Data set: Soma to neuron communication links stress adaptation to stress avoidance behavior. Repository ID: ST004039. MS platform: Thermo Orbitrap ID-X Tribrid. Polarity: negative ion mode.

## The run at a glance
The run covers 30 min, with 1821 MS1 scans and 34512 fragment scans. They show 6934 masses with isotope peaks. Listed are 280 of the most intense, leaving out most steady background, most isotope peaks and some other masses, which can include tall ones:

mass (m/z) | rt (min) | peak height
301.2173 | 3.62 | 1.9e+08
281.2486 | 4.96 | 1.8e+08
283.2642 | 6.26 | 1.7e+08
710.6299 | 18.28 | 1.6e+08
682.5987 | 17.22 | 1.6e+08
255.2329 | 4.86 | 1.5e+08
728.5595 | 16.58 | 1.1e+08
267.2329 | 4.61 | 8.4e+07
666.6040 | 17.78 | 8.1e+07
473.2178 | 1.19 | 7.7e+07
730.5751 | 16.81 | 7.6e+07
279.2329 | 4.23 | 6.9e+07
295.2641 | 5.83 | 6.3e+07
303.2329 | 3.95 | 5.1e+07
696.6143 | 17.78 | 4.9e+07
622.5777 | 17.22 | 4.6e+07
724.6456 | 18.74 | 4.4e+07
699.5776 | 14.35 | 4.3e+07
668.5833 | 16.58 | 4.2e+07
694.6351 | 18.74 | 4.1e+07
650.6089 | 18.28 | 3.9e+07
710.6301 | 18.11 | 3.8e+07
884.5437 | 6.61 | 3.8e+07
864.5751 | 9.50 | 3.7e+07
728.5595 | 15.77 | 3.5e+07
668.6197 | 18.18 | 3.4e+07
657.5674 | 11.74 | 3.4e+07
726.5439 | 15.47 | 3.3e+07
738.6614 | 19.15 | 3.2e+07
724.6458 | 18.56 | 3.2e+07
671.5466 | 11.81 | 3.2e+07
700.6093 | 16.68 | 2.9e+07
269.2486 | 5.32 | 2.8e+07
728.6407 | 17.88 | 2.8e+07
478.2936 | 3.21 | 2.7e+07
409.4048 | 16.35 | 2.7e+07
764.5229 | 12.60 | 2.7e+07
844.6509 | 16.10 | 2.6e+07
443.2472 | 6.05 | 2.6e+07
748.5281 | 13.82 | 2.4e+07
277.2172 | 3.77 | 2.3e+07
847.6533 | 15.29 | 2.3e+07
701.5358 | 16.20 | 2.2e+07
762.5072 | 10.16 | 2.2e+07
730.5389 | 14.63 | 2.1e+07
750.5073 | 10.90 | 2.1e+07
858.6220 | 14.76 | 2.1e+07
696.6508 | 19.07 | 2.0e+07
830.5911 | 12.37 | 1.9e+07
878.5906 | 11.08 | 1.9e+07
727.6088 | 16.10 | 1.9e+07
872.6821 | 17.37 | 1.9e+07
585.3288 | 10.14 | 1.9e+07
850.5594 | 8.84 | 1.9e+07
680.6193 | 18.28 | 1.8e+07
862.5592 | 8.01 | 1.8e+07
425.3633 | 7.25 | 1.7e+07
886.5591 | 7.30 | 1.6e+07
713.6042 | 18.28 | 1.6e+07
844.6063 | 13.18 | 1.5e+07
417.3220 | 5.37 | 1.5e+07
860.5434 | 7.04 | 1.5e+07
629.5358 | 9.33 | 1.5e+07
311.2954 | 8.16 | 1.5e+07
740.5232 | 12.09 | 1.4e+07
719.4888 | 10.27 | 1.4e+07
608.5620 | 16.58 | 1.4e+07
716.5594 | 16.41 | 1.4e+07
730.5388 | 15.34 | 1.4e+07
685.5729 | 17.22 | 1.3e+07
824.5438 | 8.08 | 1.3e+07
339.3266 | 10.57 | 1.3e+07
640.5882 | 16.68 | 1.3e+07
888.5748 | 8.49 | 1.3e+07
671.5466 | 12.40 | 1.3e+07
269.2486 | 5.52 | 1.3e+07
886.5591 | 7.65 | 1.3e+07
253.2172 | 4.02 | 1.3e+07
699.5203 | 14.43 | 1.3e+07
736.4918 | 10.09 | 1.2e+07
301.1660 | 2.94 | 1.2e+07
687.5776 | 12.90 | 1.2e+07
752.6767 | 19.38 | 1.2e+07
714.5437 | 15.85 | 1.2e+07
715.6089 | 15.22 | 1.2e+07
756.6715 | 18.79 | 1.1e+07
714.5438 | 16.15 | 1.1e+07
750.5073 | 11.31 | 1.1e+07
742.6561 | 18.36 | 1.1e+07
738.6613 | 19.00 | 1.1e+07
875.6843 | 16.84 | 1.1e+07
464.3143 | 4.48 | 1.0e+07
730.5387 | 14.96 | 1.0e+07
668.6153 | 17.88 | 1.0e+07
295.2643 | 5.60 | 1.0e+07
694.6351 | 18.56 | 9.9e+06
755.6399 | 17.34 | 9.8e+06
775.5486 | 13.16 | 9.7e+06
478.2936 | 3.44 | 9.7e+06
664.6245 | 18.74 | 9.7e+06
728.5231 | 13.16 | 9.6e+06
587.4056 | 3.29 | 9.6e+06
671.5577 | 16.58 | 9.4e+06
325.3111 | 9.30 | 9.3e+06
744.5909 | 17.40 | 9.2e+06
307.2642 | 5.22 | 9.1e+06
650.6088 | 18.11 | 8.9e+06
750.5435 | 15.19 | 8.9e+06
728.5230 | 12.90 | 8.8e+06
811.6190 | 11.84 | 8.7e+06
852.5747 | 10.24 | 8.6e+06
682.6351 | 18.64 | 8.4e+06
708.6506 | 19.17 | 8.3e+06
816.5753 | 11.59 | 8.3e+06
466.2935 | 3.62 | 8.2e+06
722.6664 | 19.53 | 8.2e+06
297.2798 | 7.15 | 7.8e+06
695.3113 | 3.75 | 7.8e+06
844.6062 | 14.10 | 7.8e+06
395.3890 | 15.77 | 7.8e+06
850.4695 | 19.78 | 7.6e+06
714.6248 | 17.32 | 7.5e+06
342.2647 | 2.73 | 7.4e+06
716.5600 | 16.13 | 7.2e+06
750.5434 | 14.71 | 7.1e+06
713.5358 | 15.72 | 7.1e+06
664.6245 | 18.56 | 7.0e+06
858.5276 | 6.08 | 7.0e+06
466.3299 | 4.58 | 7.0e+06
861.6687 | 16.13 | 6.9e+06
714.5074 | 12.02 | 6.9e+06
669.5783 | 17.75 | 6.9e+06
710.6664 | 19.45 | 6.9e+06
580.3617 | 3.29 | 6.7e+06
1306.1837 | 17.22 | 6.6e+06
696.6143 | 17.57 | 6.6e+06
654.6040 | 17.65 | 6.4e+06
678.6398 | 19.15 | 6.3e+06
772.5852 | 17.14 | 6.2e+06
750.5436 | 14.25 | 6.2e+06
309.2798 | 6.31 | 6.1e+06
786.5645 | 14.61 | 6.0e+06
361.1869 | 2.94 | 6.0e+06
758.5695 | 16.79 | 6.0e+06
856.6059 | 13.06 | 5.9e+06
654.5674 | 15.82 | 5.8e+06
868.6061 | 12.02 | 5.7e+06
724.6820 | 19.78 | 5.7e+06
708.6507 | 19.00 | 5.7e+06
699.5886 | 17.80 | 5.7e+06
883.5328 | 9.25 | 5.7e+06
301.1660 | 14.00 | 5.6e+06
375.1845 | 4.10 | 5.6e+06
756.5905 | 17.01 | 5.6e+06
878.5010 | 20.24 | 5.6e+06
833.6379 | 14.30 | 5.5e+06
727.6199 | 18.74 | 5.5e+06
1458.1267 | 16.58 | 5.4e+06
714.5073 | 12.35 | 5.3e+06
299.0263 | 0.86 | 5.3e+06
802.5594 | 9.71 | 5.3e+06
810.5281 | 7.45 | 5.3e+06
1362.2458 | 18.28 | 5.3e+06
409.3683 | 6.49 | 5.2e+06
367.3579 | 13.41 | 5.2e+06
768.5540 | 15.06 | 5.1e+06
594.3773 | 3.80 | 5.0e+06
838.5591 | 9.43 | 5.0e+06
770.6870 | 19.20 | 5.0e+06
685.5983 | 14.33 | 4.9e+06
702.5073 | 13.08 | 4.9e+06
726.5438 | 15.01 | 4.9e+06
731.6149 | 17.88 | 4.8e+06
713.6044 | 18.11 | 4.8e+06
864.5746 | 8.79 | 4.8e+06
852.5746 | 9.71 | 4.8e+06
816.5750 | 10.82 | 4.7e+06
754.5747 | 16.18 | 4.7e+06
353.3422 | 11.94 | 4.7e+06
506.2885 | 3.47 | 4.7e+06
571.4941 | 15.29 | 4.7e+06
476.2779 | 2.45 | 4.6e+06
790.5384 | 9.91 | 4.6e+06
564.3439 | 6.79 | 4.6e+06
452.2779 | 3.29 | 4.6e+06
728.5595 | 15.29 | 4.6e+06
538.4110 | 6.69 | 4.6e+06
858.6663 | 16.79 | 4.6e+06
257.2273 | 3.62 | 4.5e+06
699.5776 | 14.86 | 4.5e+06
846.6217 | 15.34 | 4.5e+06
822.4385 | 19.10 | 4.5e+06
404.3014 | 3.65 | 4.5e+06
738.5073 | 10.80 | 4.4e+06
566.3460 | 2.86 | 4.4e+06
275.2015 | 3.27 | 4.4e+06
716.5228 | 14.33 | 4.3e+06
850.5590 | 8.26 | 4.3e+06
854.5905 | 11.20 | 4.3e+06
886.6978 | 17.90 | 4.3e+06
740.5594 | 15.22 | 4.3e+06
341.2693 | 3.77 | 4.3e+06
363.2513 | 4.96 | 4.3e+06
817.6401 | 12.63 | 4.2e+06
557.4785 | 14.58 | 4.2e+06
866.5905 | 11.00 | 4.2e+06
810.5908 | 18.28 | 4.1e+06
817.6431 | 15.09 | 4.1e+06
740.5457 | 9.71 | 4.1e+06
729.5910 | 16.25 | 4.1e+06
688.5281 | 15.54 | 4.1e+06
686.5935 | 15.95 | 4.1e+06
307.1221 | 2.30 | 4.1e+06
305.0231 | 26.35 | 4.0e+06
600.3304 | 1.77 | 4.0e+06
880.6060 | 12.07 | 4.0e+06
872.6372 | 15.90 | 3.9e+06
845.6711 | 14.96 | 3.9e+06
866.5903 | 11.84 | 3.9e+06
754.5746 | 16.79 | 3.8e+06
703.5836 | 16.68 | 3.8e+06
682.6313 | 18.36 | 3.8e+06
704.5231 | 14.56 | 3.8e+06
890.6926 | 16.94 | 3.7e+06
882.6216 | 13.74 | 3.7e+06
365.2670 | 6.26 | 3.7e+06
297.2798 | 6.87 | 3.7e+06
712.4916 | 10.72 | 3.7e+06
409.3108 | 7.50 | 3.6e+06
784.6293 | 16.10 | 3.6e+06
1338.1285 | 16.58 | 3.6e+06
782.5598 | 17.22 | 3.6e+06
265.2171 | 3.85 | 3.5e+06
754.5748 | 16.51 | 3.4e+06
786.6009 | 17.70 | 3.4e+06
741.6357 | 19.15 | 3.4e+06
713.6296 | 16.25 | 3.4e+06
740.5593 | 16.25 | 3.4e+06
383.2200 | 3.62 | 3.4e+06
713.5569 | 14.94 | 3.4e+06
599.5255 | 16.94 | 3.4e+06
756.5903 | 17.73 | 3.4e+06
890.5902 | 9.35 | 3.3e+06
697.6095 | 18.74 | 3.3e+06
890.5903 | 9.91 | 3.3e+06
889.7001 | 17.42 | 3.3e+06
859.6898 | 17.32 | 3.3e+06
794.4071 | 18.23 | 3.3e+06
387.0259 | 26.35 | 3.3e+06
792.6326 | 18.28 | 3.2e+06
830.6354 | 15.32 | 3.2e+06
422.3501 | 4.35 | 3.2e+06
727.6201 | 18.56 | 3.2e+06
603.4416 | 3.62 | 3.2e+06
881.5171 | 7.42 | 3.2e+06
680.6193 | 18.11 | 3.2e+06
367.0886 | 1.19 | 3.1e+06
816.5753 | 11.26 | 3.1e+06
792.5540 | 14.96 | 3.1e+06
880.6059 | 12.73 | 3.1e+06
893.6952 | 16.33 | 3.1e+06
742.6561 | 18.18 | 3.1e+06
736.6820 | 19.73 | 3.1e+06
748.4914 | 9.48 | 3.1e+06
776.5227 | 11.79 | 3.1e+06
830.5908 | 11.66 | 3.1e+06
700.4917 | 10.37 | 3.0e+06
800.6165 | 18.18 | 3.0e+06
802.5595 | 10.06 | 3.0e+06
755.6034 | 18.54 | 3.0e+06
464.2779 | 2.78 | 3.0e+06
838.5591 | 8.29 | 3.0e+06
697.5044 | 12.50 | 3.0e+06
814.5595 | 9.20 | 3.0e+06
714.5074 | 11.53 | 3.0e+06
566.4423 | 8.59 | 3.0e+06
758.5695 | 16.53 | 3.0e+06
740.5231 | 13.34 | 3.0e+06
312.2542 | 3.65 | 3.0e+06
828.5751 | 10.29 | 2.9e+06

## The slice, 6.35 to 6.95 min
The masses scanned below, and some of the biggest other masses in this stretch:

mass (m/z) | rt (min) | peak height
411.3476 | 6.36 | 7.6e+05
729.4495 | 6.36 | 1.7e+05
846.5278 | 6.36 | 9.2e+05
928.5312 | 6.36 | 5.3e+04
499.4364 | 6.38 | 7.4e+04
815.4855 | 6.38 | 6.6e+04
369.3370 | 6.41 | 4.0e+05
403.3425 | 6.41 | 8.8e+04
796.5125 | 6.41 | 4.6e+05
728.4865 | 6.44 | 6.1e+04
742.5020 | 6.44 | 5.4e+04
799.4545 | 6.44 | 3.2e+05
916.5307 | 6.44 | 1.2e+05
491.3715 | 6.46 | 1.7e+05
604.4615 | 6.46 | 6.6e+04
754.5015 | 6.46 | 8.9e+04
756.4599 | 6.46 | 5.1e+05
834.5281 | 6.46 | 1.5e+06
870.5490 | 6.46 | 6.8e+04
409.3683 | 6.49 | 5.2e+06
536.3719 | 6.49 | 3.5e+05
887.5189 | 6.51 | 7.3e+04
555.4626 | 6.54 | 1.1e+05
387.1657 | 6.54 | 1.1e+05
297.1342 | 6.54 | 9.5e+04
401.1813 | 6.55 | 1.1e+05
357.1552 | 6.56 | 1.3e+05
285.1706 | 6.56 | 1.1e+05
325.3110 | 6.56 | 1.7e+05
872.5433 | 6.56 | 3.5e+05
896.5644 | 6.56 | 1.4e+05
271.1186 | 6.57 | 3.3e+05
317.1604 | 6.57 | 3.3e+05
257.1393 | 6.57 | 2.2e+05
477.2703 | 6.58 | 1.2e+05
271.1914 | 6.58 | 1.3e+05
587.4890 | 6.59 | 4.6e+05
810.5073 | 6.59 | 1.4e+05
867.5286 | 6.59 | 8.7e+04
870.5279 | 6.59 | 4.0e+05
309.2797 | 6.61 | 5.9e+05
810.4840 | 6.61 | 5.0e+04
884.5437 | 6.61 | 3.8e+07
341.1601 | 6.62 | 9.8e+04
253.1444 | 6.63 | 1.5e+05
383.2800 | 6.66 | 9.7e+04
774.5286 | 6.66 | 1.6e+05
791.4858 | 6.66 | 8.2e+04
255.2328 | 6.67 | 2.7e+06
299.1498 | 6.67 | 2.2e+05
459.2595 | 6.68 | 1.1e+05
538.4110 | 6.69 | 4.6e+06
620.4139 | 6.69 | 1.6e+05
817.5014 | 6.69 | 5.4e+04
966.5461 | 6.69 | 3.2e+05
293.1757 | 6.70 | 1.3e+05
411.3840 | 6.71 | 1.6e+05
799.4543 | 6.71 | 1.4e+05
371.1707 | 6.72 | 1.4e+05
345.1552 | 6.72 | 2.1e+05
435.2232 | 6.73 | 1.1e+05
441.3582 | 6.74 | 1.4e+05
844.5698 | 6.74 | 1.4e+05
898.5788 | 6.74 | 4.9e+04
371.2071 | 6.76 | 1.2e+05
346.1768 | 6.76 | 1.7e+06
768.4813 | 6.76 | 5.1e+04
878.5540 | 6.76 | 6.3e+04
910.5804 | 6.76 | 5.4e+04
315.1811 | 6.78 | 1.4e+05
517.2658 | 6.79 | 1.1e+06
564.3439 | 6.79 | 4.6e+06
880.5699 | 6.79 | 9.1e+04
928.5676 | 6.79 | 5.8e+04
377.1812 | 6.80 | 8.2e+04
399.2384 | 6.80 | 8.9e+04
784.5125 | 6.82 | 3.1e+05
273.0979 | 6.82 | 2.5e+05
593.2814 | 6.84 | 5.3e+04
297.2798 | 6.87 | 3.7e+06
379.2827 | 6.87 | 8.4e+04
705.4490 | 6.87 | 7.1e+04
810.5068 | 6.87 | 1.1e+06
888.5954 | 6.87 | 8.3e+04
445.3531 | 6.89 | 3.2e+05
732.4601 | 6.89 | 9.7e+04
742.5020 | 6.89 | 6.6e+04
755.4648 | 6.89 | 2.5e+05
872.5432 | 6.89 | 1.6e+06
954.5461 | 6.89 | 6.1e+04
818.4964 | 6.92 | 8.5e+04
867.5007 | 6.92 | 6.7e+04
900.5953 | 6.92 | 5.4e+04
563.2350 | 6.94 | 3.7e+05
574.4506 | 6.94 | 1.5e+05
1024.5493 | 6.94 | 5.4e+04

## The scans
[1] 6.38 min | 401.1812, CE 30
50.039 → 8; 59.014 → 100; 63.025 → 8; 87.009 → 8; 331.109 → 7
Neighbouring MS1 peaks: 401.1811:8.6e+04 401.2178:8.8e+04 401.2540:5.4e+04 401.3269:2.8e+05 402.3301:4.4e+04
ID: The ion is C19H29O9-. Confidence 0.93.
Assigned peaks:
  87.009 = C3H3O3-
  63.025 = C5H3-
  59.014 = C2H3O2-

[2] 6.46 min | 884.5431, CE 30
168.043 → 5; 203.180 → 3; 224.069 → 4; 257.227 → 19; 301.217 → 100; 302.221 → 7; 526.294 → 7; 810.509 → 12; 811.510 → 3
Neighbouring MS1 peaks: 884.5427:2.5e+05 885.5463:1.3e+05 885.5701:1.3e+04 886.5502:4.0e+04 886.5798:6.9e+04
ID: phosphatidylcholine; PC 20:5_20:5; C48H76NO8P; [M+CH3COO]-.
Assigned peaks:
  810.509 = C47H73NO8P- loss of C3H6O2
  526.294 = C27H45NO7P-
  301.217 = C20H29O2-
  257.227 = C19H29-
  224.069 = C7H15NO5P-
  168.043 = C4H11NO4P-

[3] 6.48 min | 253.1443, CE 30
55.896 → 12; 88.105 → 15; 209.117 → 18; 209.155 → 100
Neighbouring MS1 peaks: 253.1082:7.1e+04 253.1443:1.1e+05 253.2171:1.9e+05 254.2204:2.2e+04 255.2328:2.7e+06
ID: C14H21O4-; most likely C14H22O4 as [M-H]-. No structure assigned. Confidence 0.84. The spectrum may be mixed.
Possible structures for C14H22O4 [M-H]- (probability):
  C=C1C(=O)OC(CCCCCCCC)C1C(=O)O: 26%
  4-methyl-2-octyl-5-oxo-2H-furan-3-carboxylic acid, CCCCCCCCC1OC(=O)C(C)=C1C(=O)O: 5%
  not listed: 69%
Assigned peaks:
  209.155 = C13H21O2- loss of CO2

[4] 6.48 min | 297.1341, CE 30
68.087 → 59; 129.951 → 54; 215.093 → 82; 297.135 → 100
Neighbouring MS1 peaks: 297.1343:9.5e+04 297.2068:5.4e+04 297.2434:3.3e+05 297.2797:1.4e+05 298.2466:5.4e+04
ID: Ion formula probably C15H21O6-. A better scan would help confirm this. The spectrum may be mixed.

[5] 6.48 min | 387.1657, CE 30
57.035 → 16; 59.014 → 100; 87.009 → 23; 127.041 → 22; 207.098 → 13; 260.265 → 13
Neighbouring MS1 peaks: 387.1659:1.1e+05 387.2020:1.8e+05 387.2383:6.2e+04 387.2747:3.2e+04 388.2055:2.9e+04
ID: Ion formula probably C18H27O9-. Confidence 0.64. The spectrum may be mixed.
Assigned peaks:
  127.041 = C6H7O3-
  87.009 = C3H3O3-
  59.014 = C2H3O2-
  57.035 = C3H5O-

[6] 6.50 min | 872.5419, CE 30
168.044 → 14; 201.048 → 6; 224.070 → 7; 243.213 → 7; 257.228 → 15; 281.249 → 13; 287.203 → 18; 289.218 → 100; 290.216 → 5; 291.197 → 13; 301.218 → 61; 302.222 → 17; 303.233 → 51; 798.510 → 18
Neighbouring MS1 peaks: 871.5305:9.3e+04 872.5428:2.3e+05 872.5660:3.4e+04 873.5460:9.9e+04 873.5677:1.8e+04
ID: Level 3: PC 19:4_20:5 | C47H76NO8P | [M+CH3COO]-. Double-bond positions are not determined.
Assigned peaks:
  798.510 = C46H73NO8P- loss of C3H6O2
  303.233 = C20H31O2-
  301.218 = C20H29O2-
  291.197 = C18H27O3-
  289.218 = C19H29O2-
  281.249 = C18H33O2-
  257.228 = C19H29-
  168.044 = C4H11NO4P-

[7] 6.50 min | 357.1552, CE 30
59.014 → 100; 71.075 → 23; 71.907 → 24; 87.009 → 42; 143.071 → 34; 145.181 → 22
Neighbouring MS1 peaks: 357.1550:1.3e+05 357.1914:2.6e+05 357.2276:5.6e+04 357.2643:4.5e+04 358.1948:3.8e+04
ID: The ion is C17H25O8-. Confidence 0.96.
Assigned peaks:
  143.071 = C7H11O3-
  87.009 = C3H3O3-
  59.014 = C2H3O2-

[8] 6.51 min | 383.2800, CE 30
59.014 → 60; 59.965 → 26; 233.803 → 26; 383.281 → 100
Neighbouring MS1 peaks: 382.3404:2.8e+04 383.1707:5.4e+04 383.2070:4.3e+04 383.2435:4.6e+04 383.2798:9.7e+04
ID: The ion is C22H39O5-. Confidence 0.93.
Assigned peaks:
  383.281 = C22H39O5- (precursor)
  59.014 = C2H3O2-

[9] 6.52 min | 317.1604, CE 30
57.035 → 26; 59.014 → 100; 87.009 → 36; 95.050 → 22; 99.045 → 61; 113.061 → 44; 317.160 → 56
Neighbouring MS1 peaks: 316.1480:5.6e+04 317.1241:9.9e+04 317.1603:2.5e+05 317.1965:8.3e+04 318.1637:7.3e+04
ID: The ion is C15H25O7-. Confidence 0.92.
Assigned peaks:
  317.160 = C15H25O7- (precursor)
  113.061 = C6H9O2-
  99.045 = C5H7O2-
  95.050 = C6H7O-
  87.009 = C3H3O3-
  59.014 = C2H3O2-
  57.035 = C3H5O-

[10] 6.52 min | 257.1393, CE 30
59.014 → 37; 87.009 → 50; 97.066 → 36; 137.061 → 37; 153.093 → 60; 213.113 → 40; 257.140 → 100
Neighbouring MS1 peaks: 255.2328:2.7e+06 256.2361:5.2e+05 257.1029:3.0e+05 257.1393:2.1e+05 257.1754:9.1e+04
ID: The ion is C13H21O5-. Confidence 1.00.
Assigned peaks:
  257.140 = C13H21O5- (precursor)
  213.113 = C11H17O4- loss of C2H4O
  153.093 = C9H13O2-
  137.061 = C8H9O2-
  97.066 = C6H9O-
  87.009 = C3H3O3-
  59.014 = C2H3O2-

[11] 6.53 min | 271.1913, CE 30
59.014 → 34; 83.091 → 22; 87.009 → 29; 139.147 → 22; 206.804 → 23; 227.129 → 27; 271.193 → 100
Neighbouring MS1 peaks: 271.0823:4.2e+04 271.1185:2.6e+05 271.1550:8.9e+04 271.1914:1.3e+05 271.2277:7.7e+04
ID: The ion is C15H27O4-. Confidence 1.00.
Assigned peaks:
  271.193 = C15H27O4- (precursor)
  227.129 = C12H19O4- loss of C3H8
  87.009 = C3H3O3-
  59.014 = C2H3O2-

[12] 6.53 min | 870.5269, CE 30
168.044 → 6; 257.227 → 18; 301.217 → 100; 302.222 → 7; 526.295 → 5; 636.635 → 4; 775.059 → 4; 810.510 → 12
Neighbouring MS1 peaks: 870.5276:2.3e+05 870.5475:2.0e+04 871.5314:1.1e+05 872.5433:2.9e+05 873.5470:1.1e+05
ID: Appears at about the same time as scan 2, and the two masses fit one molecule, C48H76NO8P, as [M+CH3COO]- there and [M+HCOO]- here. Lipid: PC 20:5_20:5 (C48H76NO8P, [M+HCOO]-). Double-bond positions are not determined.
Assigned peaks:
  810.510 = C47H73NO8P- loss of C2H4O2
  526.295 = C27H45NO7P-
  301.217 = C20H29O2-
  257.227 = C19H29-
  168.044 = C4H11NO4P-

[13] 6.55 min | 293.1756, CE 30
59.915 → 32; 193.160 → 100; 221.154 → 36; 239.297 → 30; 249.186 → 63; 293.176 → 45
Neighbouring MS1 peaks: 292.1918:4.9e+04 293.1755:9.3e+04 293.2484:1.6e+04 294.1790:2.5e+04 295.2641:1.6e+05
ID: C17H25O4-; most likely C17H26O4 as [M-H]-. No structure assigned. Confidence 0.80.
Assigned peaks:
  293.176 = C17H25O4- (precursor)
  249.186 = C16H25O2- loss of CO2
  221.154 = C14H21O2- loss of C3H4O2
  193.160 = C13H21O-

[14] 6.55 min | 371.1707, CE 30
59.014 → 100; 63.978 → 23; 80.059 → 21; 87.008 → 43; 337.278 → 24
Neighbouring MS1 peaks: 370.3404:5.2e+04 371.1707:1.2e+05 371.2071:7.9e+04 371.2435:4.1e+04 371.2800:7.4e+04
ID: Ion formula probably C18H27O8-. Confidence 0.89. The spectrum may be mixed.
Assigned peaks:
  87.008 = C3H3O3-
  59.014 = C2H3O2-

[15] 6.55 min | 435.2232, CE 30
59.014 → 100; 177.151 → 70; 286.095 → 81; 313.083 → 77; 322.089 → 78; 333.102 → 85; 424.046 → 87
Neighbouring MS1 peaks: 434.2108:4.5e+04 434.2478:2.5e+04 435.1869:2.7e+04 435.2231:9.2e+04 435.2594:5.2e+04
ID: Ion formula probably C20H35O10-. A better scan would help confirm this. Much of the strong signal is not assigned to this ion.

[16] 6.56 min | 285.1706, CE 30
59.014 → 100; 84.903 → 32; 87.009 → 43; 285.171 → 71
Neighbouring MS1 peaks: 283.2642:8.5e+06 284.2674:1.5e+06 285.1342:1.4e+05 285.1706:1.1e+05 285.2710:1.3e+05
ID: The ion is C15H25O5-. Confidence 0.90.
Assigned peaks:
  285.171 = C15H25O5- (precursor)
  87.009 = C3H3O3-
  59.014 = C2H3O2-

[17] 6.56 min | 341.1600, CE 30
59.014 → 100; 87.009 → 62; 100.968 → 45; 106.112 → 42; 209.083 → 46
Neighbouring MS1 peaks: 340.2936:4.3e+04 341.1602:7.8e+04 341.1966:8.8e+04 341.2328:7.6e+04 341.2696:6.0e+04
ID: Ion formula probably C17H25O7-. Confidence 0.87. The spectrum may be mixed.
Assigned peaks:
  209.083 = C11H13O4-
  87.009 = C3H3O3-
  59.014 = C2H3O2-

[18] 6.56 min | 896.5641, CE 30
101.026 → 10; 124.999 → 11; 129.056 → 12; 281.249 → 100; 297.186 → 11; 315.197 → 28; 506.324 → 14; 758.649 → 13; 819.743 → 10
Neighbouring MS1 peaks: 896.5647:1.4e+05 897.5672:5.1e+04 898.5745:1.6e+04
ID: Ion formula probably C46H84NNaO12P-. Another ion of the same compound would help confirm this. Confidence 0.61.
Assigned peaks:
  315.197 = C20H27O3-
  297.186 = C20H25O2-
  281.249 = C18H33O2-
  129.056 = C6H9O3-

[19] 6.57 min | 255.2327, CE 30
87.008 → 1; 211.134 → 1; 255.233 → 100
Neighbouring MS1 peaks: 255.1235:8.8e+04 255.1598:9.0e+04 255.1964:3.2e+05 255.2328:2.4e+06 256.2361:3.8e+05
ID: Ion formula probably C16H31O2-. A better scan would help confirm this.

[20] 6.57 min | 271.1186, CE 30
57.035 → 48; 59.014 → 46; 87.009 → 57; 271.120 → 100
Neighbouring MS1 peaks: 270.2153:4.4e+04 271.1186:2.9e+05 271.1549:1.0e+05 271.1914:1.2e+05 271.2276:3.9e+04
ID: The ion is C13H19O6-. Confidence 0.99.
Assigned peaks:
  271.120 = C13H19O6- (precursor)
  87.009 = C3H3O3-
  59.014 = C2H3O2-
  57.035 = C3H5O-

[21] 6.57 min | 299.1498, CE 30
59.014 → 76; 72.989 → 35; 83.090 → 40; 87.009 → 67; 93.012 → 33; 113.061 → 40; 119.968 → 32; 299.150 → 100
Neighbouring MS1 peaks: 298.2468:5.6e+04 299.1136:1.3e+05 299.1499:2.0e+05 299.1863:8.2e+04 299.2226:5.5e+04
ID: The ion is C15H23O6-. A better scan would help confirm this. Confidence 0.96. The spectrum may be mixed.
Assigned peaks:
  299.150 = C15H23O6- (precursor)
  113.061 = C6H9O2-
  87.009 = C3H3O3-
  59.014 = C2H3O2-

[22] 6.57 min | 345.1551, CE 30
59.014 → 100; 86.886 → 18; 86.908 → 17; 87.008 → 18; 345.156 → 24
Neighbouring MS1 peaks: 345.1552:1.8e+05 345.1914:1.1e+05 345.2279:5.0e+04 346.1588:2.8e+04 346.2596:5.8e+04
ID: The ion is C16H25O8-. Confidence 0.97.
Assigned peaks:
  345.156 = C16H25O8- (precursor)
  87.008 = C3H3O3-
  59.014 = C2H3O2-

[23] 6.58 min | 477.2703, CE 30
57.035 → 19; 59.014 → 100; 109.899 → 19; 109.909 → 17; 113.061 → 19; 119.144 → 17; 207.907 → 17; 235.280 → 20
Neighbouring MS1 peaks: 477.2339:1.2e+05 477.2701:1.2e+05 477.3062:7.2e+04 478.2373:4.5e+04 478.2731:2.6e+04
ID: Ion formula probably C23H41O10-. A better scan would help confirm this. Confidence 0.75. The spectrum may be mixed.
Assigned peaks:
  113.061 = C6H9O2-
  59.014 = C2H3O2-
  57.035 = C3H5O-

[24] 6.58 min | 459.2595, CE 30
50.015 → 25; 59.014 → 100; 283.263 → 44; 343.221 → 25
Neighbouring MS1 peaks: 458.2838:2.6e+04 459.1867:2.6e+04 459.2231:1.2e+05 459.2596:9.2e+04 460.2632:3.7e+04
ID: Ion formula probably C23H39O9-. Confidence 0.65. The spectrum may be mixed.
Assigned peaks:
  59.014 = C2H3O2-

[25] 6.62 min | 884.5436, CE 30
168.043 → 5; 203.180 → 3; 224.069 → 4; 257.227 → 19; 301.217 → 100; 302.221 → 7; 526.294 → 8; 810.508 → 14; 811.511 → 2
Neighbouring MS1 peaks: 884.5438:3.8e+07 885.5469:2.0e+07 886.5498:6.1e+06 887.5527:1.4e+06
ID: The fragments point to phosphatidylcholine: PC 20:5_20:5, C48H76NO8P, [M+CH3COO]-.
Assigned peaks:
  810.508 = C47H73NO8P- loss of C3H6O2
  526.294 = C27H45NO7P-
  301.217 = C20H29O2-
  257.227 = C19H29-
  168.043 = C4H11NO4P-

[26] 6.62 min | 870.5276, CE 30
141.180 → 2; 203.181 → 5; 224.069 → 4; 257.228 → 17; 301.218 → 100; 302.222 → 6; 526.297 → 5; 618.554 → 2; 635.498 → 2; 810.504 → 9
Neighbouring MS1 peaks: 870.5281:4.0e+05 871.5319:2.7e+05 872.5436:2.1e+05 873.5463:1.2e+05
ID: Comes out with scan 2, and together they fit one molecule, C48H76NO8P, as [M+CH3COO]- there and [M+HCOO]- here. Fragments are those of a phosphatidylcholine. Mass fits PC 20:5_20:5, C48H76NO8P, as [M+HCOO]-.
Assigned peaks:
  301.218 = C20H29O2-
  257.228 = C19H29-
  224.069 = C7H15NO5P-
  203.181 = C15H23-

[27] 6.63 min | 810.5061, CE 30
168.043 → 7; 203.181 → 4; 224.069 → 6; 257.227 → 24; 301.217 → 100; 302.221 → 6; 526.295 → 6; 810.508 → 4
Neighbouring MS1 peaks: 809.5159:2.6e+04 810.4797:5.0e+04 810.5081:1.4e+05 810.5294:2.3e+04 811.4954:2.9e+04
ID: Appears at about the same time as scan 2, whose fragments include this mass, so it may be a piece broken off in the ion source. From this scan alone: C47H73NO8P-; most likely C47H74NO8P as [M-H]-. No structure assigned. Confidence 0.97. Class: Glycerophospholipids.
Assigned peaks:
  810.508 = C47H73NO8P- (precursor)
  526.295 = C27H45NO7P-
  301.217 = C20H29O2-
  257.227 = C19H29-
  224.069 = C7H15NO5P-
  203.181 = C15H23-
  168.043 = C4H11NO4P-

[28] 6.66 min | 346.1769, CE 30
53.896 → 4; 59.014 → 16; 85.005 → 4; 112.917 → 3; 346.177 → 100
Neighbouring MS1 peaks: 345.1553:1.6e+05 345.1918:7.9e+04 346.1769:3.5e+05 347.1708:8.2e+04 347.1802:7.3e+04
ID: The ion is C18H24N3O4-. Confidence 0.92.
Assigned peaks:
  346.177 = C18H24N3O4- (precursor)
  85.005 = C2HN2O2-
  59.014 = C2H3O2-

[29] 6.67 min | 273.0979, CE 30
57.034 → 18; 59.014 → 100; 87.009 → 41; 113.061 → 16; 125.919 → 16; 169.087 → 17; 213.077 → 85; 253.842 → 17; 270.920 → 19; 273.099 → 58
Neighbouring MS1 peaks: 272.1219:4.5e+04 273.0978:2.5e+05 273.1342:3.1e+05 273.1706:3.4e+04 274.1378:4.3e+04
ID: The ion is C12H17O7-. Confidence 0.99.
Assigned peaks:
  273.099 = C12H17O7- (precursor)
  213.077 = C10H13O5- loss of C2H4O2
  169.087 = C9H13O3-
  113.061 = C6H9O2-
  87.009 = C3H3O3-
  59.014 = C2H3O2-
  57.034 = C3H5O-

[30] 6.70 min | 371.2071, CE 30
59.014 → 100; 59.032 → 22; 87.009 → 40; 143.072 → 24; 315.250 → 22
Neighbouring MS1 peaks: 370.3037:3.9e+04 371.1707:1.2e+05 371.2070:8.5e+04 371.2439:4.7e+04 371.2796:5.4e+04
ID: The ion is C19H31O7-. Confidence 0.99.
Assigned peaks:
  143.072 = C7H11O3-
  87.009 = C3H3O3-
  59.014 = C2H3O2-

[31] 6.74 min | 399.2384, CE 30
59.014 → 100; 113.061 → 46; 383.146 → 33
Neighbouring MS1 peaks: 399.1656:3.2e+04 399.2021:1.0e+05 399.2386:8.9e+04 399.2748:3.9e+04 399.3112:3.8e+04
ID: The ion is C21H35O7-. Confidence 0.96.
Assigned peaks:
  113.061 = C6H9O2-
  59.014 = C2H3O2-

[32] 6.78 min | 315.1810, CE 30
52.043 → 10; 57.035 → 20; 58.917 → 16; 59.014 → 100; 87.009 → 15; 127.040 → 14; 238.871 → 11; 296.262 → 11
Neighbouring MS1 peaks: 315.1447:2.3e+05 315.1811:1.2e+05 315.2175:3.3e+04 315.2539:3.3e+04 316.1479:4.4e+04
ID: The ion is C16H27O6-. Confidence 0.99.
Assigned peaks:
  127.040 = C6H7O3-
  87.009 = C3H3O3-
  59.014 = C2H3O2-
  57.035 = C3H5O-

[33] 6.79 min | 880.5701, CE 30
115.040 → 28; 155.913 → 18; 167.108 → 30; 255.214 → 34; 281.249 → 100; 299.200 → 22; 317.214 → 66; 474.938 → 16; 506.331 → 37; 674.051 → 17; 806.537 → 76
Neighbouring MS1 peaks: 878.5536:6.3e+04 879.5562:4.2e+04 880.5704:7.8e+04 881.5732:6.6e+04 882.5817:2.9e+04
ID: C48H83NO11P-; most likely C46H80NO9P as [M+CH3COO]-. No structure assigned. Confidence 0.99. Class: Glycerophospholipids.
Assigned peaks:
  317.214 = C23H27N-•
  299.200 = C13H32O5P-
  281.249 = C18H33O2-
  167.108 = C10H15O2-
  115.040 = C5H7O3-

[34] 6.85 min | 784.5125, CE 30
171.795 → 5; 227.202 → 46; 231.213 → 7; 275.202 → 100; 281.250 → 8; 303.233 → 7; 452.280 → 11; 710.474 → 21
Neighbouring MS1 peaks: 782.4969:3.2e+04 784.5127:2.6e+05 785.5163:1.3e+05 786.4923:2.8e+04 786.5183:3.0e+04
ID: PC 14:0_18:4, C40H72NO8P, [M+CH3COO]-; phosphatidylcholine by its class-specific fragments.
Assigned peaks:
  303.233 = C20H31O2-
  275.202 = C18H27O2-
  231.213 = C17H27-
  227.202 = C14H27O2-

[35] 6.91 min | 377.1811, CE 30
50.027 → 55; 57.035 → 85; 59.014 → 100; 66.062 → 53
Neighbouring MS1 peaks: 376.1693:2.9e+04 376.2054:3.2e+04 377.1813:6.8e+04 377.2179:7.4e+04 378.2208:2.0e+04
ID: The ion is C17H29O9-. Confidence 0.94.
Assigned peaks:
  59.014 = C2H3O2-
  57.035 = C3H5O-

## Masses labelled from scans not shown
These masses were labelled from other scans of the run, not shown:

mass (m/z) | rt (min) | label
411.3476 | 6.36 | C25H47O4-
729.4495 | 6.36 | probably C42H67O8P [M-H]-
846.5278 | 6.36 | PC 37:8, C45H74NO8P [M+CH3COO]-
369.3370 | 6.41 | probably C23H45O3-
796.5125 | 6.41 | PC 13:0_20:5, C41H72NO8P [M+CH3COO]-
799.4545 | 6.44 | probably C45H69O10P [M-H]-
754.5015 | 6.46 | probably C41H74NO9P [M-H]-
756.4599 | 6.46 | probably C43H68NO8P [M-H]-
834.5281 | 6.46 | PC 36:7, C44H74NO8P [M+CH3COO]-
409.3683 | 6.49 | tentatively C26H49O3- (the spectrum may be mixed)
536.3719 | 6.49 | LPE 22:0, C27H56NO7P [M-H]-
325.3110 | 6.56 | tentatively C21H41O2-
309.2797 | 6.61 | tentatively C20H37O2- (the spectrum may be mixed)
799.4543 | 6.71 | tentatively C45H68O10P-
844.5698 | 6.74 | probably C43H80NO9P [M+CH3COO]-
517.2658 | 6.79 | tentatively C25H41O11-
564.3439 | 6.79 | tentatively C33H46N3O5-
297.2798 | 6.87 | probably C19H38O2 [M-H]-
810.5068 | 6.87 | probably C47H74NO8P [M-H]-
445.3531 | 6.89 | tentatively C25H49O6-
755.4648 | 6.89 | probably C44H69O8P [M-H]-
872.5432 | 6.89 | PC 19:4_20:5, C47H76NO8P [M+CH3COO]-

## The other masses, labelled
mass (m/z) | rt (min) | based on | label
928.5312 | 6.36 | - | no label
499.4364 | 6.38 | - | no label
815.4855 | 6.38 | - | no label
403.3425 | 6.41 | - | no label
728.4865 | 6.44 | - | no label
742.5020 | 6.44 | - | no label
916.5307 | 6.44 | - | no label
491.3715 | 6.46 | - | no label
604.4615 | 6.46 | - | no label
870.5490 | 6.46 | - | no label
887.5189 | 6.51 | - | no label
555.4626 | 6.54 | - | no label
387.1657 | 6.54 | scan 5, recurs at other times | tentatively C18H27O9- (the spectrum may be mixed) (perhaps background, or a peak's tail)
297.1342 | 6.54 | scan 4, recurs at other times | tentatively C15H21O6- (the spectrum may be mixed) (perhaps background, or a peak's tail)
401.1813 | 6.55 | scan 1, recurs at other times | C19H29O9- (perhaps background, or a peak's tail)
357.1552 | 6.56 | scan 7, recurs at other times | C17H25O8- (perhaps background, or a peak's tail)
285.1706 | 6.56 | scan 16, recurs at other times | C15H25O5- (perhaps background, or a peak's tail)
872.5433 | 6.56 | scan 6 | PC 19:4_20:5, C47H76NO8P [M+CH3COO]-
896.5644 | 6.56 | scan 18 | tentatively C46H84NNaO12P-
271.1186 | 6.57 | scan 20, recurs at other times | C13H19O6- (perhaps background, or a peak's tail)
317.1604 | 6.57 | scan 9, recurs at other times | C15H25O7- (perhaps background, or a peak's tail)
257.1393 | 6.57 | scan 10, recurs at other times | C13H21O5- (perhaps background, or a peak's tail)
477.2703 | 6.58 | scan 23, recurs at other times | tentatively C23H41O10- (the spectrum may be mixed) (perhaps background, or a peak's tail)
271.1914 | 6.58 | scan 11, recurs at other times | C15H27O4- (perhaps background, or a peak's tail)
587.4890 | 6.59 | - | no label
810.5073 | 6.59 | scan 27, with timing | C47H73NO8P-, probably an in-source fragment of the molecule that gives 884.5437 (PC 20:5_20:5)
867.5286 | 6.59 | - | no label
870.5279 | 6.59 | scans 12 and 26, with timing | probably [M+HCOO]- of the molecule that gives 884.5437 (PC 20:5_20:5)
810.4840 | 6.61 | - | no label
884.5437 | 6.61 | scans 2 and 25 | PC 20:5_20:5, C48H76NO8P [M+CH3COO]-
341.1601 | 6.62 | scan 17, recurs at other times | tentatively C17H25O7- (the spectrum may be mixed) (perhaps background, or a peak's tail)
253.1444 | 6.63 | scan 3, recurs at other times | probably C14H22O4 [M-H]- (the spectrum may be mixed) (perhaps background, or a peak's tail)
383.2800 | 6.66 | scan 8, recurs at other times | C22H39O5- (perhaps background, or a peak's tail)
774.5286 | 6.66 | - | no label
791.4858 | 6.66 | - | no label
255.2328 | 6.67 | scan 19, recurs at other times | tentatively C16H31O2- (perhaps background, or a peak's tail)
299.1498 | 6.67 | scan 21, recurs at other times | probably C15H23O6- (the spectrum may be mixed) (perhaps background, or a peak's tail)
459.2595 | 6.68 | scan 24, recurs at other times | tentatively C23H39O9- (the spectrum may be mixed) (perhaps background, or a peak's tail)
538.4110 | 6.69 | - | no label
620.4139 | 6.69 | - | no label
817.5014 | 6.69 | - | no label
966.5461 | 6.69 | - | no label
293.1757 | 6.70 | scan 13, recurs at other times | probably C17H26O4 [M-H]- (perhaps background, or a peak's tail)
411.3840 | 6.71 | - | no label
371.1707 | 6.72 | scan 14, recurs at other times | tentatively C18H27O8- (the spectrum may be mixed) (perhaps background, or a peak's tail)
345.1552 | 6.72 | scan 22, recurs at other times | C16H25O8- (perhaps background, or a peak's tail)
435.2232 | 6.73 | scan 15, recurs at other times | tentatively C20H35O10- (the spectrum may be mixed) (perhaps background, or a peak's tail)
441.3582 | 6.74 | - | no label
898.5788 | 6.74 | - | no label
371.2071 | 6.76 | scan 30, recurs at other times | C19H31O7- (perhaps background, or a peak's tail)
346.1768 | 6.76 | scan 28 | C18H24N3O4-
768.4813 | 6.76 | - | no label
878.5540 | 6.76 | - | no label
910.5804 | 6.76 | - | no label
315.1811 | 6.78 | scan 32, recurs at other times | C16H27O6- (perhaps background, or a peak's tail)
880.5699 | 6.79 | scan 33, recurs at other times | probably C46H80NO9P [M+CH3COO]- (perhaps background, or a peak's tail)
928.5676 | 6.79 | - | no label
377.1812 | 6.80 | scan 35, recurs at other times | C17H29O9- (perhaps background, or a peak's tail)
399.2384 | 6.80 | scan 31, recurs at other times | C21H35O7- (perhaps background, or a peak's tail)
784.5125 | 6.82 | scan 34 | PC 14:0_18:4, C40H72NO8P [M+CH3COO]-
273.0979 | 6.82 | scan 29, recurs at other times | C12H17O7- (perhaps background, or a peak's tail)
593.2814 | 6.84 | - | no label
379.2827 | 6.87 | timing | probably [M-H+CH3COONa]- of the molecule that gives 297.2798 (C19H38O2)
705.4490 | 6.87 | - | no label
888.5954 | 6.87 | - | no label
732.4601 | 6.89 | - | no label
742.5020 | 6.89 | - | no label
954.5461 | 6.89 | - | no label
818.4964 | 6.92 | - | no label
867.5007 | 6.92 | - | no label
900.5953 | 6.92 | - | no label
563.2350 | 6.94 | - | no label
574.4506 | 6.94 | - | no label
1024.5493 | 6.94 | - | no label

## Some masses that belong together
- At 6.61 min, 3 masses probably come from one molecule, PC 20:5_20:5 (C48H76NO8P): 884.5437 [M+CH3COO]-, 870.5279 [M+HCOO]- and 810.5073 fragment.
- At 6.87 min, 2 masses probably come from one molecule, C19H38O2: 297.2798 [M-H]- and 379.2827 [M-H+CH3COONa]-.